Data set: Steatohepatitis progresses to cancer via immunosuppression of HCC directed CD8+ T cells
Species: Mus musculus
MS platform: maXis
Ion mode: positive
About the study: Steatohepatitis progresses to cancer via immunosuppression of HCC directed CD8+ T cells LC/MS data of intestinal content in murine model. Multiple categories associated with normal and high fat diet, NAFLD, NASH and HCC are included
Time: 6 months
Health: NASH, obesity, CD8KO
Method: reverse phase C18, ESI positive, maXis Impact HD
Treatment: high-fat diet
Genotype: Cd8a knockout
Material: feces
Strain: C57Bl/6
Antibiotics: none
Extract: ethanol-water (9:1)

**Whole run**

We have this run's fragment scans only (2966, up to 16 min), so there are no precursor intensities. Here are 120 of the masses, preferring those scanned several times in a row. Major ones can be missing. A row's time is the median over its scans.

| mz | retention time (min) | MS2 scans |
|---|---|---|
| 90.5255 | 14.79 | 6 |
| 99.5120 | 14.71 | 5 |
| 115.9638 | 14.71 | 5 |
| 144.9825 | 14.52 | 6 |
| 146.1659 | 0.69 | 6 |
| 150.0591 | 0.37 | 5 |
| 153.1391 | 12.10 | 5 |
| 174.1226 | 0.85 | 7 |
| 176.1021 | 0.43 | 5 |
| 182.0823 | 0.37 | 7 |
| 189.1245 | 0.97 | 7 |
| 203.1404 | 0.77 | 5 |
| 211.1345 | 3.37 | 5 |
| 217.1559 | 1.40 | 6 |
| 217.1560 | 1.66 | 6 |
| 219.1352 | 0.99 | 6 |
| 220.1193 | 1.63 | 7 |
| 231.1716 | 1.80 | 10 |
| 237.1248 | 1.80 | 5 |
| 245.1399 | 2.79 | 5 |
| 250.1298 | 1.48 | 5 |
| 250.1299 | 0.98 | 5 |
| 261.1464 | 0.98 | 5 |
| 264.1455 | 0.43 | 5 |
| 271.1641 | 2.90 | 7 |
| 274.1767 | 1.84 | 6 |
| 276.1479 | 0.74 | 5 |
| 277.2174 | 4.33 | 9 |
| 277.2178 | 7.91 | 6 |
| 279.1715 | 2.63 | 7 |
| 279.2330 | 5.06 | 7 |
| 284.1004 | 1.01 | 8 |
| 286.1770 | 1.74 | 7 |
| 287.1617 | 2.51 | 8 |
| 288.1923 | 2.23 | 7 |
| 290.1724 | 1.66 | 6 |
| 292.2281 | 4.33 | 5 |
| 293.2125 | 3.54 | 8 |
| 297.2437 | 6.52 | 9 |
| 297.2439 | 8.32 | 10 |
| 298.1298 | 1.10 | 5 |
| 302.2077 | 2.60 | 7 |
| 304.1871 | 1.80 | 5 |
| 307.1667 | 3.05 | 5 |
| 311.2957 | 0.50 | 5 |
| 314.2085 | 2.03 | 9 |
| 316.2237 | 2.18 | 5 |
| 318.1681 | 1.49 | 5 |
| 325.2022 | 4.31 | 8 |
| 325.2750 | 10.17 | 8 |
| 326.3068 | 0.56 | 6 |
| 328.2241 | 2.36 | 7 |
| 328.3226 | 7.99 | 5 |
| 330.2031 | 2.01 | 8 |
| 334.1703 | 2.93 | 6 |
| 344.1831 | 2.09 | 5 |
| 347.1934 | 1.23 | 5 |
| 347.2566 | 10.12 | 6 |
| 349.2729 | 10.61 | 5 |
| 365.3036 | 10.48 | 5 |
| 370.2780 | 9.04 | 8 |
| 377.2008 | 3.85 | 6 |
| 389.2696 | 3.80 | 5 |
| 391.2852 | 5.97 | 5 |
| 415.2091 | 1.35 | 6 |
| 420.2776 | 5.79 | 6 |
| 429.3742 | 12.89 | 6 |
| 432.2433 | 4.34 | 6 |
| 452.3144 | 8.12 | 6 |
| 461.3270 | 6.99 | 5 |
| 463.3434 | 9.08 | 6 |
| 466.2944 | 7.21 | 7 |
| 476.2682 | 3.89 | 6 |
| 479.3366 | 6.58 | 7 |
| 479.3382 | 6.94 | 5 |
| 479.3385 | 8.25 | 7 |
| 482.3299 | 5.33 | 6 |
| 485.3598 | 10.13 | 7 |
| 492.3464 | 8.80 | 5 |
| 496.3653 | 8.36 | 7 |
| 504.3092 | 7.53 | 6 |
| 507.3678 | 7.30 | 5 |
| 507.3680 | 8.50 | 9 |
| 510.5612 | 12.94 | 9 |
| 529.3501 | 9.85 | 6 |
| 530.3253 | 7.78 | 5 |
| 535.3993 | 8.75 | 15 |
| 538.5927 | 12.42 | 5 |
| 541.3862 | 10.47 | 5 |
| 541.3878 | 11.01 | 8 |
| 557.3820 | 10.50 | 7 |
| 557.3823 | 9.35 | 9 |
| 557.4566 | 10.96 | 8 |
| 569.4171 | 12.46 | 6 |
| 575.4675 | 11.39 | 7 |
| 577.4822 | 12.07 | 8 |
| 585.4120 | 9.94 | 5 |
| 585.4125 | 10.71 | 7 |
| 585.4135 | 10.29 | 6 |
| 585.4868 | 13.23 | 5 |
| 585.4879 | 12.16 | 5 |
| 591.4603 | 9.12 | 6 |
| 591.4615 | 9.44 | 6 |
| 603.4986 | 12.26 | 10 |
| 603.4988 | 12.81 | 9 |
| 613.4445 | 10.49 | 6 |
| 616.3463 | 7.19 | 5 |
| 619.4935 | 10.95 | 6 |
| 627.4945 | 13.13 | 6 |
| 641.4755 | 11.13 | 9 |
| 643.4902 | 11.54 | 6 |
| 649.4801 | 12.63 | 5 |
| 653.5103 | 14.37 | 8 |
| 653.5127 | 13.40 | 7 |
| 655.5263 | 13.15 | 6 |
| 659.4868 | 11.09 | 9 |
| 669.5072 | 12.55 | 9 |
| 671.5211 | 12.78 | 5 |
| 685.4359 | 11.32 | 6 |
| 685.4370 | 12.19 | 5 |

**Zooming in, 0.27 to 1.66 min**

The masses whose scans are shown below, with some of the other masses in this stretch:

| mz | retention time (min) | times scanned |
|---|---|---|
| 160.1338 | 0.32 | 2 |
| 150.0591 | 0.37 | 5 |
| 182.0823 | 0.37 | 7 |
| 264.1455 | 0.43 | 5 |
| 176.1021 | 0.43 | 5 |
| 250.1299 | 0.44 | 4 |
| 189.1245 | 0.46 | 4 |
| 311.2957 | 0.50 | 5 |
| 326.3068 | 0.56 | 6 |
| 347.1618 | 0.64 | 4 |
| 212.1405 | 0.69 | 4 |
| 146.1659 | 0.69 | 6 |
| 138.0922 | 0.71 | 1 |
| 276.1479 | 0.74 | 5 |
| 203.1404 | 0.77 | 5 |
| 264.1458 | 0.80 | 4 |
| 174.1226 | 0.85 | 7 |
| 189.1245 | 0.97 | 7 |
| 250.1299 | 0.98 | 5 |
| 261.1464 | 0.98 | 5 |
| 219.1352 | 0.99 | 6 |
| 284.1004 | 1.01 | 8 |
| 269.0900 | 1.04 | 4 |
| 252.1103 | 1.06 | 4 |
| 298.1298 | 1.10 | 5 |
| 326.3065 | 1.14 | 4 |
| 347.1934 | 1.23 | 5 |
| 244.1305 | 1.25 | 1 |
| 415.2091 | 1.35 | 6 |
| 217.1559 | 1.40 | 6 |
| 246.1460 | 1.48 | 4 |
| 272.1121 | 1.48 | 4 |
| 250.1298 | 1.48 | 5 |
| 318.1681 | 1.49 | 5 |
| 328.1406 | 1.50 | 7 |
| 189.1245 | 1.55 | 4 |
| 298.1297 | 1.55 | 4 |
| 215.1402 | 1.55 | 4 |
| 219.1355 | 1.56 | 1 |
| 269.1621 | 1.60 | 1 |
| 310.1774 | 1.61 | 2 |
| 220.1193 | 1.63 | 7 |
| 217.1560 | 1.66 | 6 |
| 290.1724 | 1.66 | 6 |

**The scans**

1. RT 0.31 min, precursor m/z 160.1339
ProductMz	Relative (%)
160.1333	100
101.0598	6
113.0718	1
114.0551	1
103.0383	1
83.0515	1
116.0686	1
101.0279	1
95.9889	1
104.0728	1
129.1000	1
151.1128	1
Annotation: Ion formula C8H18NO2+; adduct and structure open.
Assigned peaks:
160.1333 = C8H18NO2+ precursor
101.0598 = C5H9O2+

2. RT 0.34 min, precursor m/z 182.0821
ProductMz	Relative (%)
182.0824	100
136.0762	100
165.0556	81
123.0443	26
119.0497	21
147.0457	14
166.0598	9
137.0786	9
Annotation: C9H11NO3, seen as [M+H]+. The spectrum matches Tyrosine, NC(Cc1ccc(O)cc1)C(=O)O (MSI level 2). A positional isomer or stereoisomer could give the same spectrum. (Organic acids and derivatives > Carboxylic acids and derivatives).
Assigned peaks:
182.0824 = C9H12NO3+ precursor
165.0556 = C9H9O3+
147.0457 = C9H7O2+
136.0762 = C8H10NO+
123.0443 = C7H7O2+
119.0497 = C8H7O+

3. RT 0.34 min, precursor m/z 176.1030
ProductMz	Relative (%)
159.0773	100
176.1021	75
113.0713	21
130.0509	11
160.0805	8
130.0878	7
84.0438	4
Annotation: [M+H]+ of C6H13N3O3. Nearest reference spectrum Citrulline, NC(=O)NCCCC(N)C(=O)O; the fit is partial, so an isomer is as likely. (Organic acids and derivatives / Carboxylic acids and derivatives).
Assigned peaks:
176.1021 = C6H14N3O3+ precursor
159.0773 = C6H11N2O3+
113.0713 = C5H9N2O+

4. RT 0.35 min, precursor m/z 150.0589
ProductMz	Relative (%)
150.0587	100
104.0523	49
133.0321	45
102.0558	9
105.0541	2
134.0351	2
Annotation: [M+H]+ of C5H11NO2S: Methionine, CSCCC(N)C(=O)O. Class: Carboxylic acids and derivatives.
Assigned peaks:
150.0587 = C5H12NO2S+ precursor
133.0321 = C5H9O2S+
104.0523 = C4H10NS+
102.0558 = C4H8NO2+
Chance of each structure for C5H11NO2S [M+H]+:
Methionine, CSCCC(N)C(=O)O: 0.91
other: 0.09

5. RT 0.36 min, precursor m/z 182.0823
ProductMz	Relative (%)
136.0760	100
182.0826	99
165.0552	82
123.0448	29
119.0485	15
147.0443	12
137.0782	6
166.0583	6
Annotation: Putatively Tyrosine (C9H11NO3, [M+H]+): NC(Cc1ccc(O)cc1)C(=O)O. Compound class: Organic acids and derivatives / Carboxylic acids and derivatives.
Assigned peaks:
182.0826 = C9H12NO3+ precursor
165.0552 = C9H9O3+
147.0443 = C9H7O2+
136.0760 = C8H10NO+
123.0448 = C7H7O2+
119.0485 = C8H7O+

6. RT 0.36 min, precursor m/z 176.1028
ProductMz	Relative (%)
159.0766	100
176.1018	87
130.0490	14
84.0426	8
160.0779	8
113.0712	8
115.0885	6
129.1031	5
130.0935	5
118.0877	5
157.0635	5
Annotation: [M+H]+ of C6H13N3O3. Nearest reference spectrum Citrulline, NC(=O)NCCCC(N)C(=O)O; the fit is partial, so an isomer is as likely. Belongs to Organic acids and derivatives > Carboxylic acids and derivatives.
Assigned peaks:
176.1018 = C6H14N3O3+ precursor
159.0766 = C6H11N2O3+
113.0712 = C5H9N2O+

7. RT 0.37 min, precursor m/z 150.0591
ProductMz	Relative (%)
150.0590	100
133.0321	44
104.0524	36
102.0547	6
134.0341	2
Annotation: [M+H]+ of C5H11NO2S: Methionine, CSCCC(N)C(=O)O. Class: Carboxylic acids and derivatives.
Assigned peaks:
150.0590 = C5H12NO2S+ precursor
133.0321 = C5H9O2S+
104.0524 = C4H10NS+
102.0547 = C4H8NO2+
Chance of each structure for C5H11NO2S [M+H]+:
Methionine, CSCCC(N)C(=O)O: 0.91
other: 0.09

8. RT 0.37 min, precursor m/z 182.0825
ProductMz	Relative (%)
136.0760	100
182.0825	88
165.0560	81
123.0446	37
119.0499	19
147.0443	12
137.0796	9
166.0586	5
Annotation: Tyrosine, C9H11NO3, [M+H]+, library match (level 2). SMILES NC(Cc1ccc(O)cc1)C(=O)O A positional isomer or stereoisomer could give the same spectrum. Belongs to Organic acids and derivatives > Carboxylic acids and derivatives.
Assigned peaks:
182.0825 = C9H12NO3+ precursor
165.0560 = C9H9O3+
147.0443 = C9H7O2+
136.0760 = C8H10NO+
123.0446 = C7H7O2+
119.0499 = C8H7O+

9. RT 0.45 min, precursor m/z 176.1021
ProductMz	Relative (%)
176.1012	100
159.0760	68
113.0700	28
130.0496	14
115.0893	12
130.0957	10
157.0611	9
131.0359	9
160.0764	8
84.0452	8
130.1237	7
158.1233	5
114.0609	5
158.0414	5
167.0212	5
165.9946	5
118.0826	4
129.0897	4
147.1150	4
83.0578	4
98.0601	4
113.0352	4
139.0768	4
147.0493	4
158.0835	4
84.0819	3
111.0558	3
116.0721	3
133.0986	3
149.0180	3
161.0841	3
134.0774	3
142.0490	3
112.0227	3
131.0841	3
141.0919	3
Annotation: Likely formula C6H13N3O3 ([M+H]+, ion C6H14N3O3+). Class: Carboxylic acids and derivatives.
Assigned peaks:
176.1012 = C6H14N3O3+ precursor
159.0760 = C6H11N2O3+
133.0986 = C5H13N2O2+
130.0957 = C5H12N3O+
130.0496 = C5H8NO3+
116.0721 = C5H10NO2+
113.0700 = C5H9N2O+
113.0352 = C4H5N2O2+
111.0558 = C5H7N2O+
98.0601 = C5H8NO+
84.0819 = C5H10N+
84.0452 = C4H6NO+
Chance of each structure for C6H13N3O3 [M+H]+:
5-amino-2-(2-methylhydrazinyl)-5-oxopentanoic acid, CNNC(CCC(N)=O)C(=O)O: 0.20
Citrulline, NC(=O)NCCCC(N)C(=O)O: 0.07
other: 0.73

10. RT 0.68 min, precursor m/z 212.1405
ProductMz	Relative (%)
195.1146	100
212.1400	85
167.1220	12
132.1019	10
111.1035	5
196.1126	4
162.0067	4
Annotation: Ion formula C10H18N3O2+; adduct and structure open.
Assigned peaks:
212.1400 = C10H18N3O2+ precursor
195.1146 = C10H15N2O2+
132.1019 = C6H14NO2+
Chance of each structure for C10H17N3O2 [M+H]+:
NCCCC1NC(=O)C2CCCN2C1=O: 0.28
other: 0.72

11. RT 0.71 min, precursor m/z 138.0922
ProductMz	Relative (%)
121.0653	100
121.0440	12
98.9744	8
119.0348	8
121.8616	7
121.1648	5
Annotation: Ion formula C8H12NO+; adduct and structure open.
Assigned peaks:
121.0653 = C8H9O+

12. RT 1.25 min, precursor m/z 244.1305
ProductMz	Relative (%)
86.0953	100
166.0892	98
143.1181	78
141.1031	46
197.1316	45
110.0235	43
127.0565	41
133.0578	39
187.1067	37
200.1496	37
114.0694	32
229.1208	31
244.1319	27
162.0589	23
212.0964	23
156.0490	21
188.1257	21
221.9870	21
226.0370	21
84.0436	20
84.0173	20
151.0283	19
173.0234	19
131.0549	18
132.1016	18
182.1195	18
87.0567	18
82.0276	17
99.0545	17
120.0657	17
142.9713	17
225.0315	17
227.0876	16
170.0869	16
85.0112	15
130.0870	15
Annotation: Small ions: 87.0567 C3H7N2O+, 86.0953 C5H12N+.

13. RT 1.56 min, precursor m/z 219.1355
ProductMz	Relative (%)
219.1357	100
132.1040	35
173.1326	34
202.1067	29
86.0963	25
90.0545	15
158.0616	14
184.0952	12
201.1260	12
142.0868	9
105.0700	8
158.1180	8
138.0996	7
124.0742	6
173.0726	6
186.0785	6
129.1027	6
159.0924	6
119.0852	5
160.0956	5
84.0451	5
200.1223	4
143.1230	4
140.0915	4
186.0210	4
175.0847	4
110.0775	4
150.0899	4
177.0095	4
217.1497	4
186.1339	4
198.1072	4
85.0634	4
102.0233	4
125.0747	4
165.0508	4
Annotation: Best ion formula, uncertain: C9H19N2O4+.

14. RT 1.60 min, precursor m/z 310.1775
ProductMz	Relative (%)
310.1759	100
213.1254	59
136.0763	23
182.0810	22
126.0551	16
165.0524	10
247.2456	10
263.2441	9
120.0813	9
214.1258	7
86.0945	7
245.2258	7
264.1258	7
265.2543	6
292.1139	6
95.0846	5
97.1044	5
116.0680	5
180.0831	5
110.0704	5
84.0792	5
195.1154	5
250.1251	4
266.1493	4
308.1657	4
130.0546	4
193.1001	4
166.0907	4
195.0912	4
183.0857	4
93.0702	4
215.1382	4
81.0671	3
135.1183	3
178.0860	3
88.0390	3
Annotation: Tentatively Pro-Pro-Pro, O=C(O)C1CCCN1C(=O)C1CCCN1C(=O)C1CCCN1 or a related isomer (C15H23N3O4, [M+H]+). This scan alone may not settle the call.
Assigned peaks:
310.1759 = C15H24N3O4+ precursor
266.1493 = C13H20N3O3+
264.1258 = C14H18NO4+
215.1382 = C10H19N2O3+
195.0912 = C13H11N2+
182.0810 = C9H12NO3+
178.0860 = C10H12NO2+
136.0763 = C8H10NO+
135.1183 = C10H15+
126.0551 = C6H8NO2+
120.0813 = C8H10N+
110.0704 = C5H8N3+
95.0846 = C7H11+
93.0702 = C7H9+
88.0390 = C3H6NO2+
84.0792 = C5H10N+

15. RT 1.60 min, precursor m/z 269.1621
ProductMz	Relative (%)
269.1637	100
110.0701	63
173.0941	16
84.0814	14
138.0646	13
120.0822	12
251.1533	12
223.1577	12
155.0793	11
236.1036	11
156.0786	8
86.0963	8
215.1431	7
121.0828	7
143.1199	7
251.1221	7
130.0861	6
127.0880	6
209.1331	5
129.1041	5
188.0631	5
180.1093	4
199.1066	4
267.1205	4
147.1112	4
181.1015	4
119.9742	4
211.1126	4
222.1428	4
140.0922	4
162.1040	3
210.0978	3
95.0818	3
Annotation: Tentatively Histidinyl-Leucine, CC(C)CC(NC(=O)C(N)Cc1c[nH]cn1)C(=O)O or a related isomer (C12H20N4O3, [M+H]+). Class: Carboxylic acids and derivatives.
Assigned peaks:
269.1637 = C12H21N4O3+ precursor
223.1577 = C11H19N4O+
199.1066 = C9H15N2O3+
147.1112 = C6H15N2O2+
138.0646 = C6H8N3O+
130.0861 = C6H12NO2+
127.0880 = C6H11N2O+
120.0822 = C8H10N+
110.0701 = C5H8N3+
86.0963 = C5H12N+
84.0814 = C5H10N+

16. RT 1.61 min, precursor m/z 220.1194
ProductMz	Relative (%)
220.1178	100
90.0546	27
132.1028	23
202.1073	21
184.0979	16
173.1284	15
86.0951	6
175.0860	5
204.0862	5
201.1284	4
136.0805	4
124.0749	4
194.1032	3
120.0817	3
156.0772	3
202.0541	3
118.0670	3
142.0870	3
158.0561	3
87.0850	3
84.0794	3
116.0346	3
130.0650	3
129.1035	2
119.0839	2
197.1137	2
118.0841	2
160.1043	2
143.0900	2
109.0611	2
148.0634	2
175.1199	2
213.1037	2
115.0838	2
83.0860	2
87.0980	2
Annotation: Likely pantothenic acid, CC(C)(CO)C(O)C(=O)NCCC(=O)O (C9H17NO5, [M+H]+).
Assigned peaks:
220.1178 = C9H18NO5+ precursor
204.0862 = C8H14NO5+
202.1073 = C9H16NO4+
194.1032 = C7H16NO5+
184.0979 = C9H14NO3+
142.0870 = C7H12NO2+
132.1028 = C6H14NO2+
130.0650 = C9H8N+
124.0749 = C7H10NO+
120.0817 = C8H10N+
116.0346 = C4H6NO3+ (piece *C(=O)NCCC(=O)O)
90.0546 = C3H8NO2+
86.0951 = C5H12N+
84.0794 = C5H10N+
83.0860 = C6H11+
Chance of each structure for C9H17NO5 [M+H]+:
pantothenic acid, CC(C)(CO)C(O)C(=O)NCCC(=O)O: 0.77
other: 0.23

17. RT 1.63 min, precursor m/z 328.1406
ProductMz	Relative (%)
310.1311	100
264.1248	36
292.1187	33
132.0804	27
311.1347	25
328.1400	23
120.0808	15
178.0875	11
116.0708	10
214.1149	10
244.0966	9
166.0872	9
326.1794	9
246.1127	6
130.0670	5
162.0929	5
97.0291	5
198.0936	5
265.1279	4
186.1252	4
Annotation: Best ion formula, uncertain: C15H22NO7+.
Assigned peaks:
328.1400 = C15H22NO7+ precursor
310.1311 = C15H20NO6+
292.1187 = C15H18NO5+
264.1248 = C14H18NO4+
246.1127 = C14H16NO3+
244.0966 = C14H14NO3+
178.0875 = C10H12NO2+
166.0872 = C9H12NO2+
162.0929 = C10H12NO+
132.0804 = C9H10N+
120.0808 = C8H10N+
116.0708 = C5H10NO2+
97.0291 = C5H5O2+

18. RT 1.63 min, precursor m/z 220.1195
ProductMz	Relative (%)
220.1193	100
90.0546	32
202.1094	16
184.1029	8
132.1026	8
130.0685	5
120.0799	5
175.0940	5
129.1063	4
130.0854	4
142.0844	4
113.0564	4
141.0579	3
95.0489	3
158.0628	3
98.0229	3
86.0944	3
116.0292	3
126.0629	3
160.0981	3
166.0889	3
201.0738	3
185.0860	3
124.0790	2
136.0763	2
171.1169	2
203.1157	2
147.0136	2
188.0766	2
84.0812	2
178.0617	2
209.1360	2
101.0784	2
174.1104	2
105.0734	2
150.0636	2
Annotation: [M+H]+ of C9H17NO5; best candidate, uncertain: pantothenic acid, CC(C)(CO)C(O)C(=O)NCCC(=O)O.
Assigned peaks:
220.1193 = C9H18NO5+ precursor
202.1094 = C9H16NO4+
160.0981 = C7H14NO3+
136.0763 = C8H10NO+
132.1026 = C6H14NO2+
130.0854 = C6H12NO2+
120.0799 = C8H10N+
98.0229 = C4H4NO2+
95.0489 = C6H7O+
90.0546 = C3H8NO2+
84.0812 = C5H10N+
Chance of each structure for C9H17NO5 [M+H]+:
pantothenic acid, CC(C)(CO)C(O)C(=O)NCCC(=O)O: 0.57
other: 0.43

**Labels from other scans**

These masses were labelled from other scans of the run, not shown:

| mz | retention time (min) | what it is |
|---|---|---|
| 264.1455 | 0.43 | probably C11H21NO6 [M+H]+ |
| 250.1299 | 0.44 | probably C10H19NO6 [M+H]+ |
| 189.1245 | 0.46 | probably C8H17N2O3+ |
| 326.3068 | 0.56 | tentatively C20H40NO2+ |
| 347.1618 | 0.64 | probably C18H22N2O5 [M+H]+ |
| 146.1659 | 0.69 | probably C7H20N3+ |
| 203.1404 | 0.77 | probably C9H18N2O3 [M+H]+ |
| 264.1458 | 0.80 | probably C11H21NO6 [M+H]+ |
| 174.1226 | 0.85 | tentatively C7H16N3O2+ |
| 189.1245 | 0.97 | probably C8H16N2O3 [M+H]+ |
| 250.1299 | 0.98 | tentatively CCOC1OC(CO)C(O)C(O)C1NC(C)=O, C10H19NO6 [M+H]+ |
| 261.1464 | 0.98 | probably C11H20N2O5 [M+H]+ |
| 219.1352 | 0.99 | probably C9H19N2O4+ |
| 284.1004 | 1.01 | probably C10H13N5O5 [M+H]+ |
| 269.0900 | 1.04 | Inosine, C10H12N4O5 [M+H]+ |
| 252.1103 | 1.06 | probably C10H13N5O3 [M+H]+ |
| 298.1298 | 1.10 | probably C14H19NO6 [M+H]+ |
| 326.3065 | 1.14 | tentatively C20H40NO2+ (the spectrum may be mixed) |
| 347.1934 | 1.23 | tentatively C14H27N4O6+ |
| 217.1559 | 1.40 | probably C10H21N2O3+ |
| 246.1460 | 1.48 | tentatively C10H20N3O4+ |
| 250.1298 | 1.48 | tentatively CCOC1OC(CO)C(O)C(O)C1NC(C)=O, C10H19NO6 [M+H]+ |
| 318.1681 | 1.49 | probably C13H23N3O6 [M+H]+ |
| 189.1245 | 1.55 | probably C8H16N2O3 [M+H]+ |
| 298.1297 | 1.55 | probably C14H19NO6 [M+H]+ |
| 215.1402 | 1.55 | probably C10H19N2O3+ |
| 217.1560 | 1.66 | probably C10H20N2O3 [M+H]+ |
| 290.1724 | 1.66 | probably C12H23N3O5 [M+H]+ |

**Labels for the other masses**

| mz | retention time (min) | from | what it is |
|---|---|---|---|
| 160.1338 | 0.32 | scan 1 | C8H18NO2+ |
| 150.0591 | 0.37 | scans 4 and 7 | Methionine, C5H11NO2S [M+H]+ |
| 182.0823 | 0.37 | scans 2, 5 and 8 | putatively Tyrosine, C9H11NO3 [M+H]+ |
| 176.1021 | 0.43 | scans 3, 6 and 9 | tentatively Citrulline or an isomer, C6H13N3O3 [M+H]+ |
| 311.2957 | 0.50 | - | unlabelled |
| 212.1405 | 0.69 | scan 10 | C10H18N3O2+ |
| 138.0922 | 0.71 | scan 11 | C8H12NO+ |
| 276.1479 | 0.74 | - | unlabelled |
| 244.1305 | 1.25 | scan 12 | unlabelled |
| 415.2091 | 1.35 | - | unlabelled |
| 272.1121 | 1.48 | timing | probably [M+Na]+ of the molecule that gives 250.1298 (tentatively CCOC1OC(CO)C(O)C(O)C1NC(C)=O) |
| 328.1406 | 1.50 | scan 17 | tentatively C15H22NO7+ |
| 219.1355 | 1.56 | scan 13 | tentatively C9H19N2O4+ |
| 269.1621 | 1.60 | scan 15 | tentatively Histidinyl-Leucine or an isomer, C12H20N4O3 [M+H]+ |
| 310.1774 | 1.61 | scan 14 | tentatively Pro-Pro-Pro or an isomer, C15H23N3O4 [M+H]+ |
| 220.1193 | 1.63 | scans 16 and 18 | likely pantothenic acid, C9H17NO5 [M+H]+ |

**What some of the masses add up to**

- At 1.48 min, 2 masses probably come from one molecule, tentatively CCOC1OC(CO)C(O)C(O)C1NC(C)=O (C10H19NO6): 250.1298 [M+H]+ and 272.1121 [M+Na]+.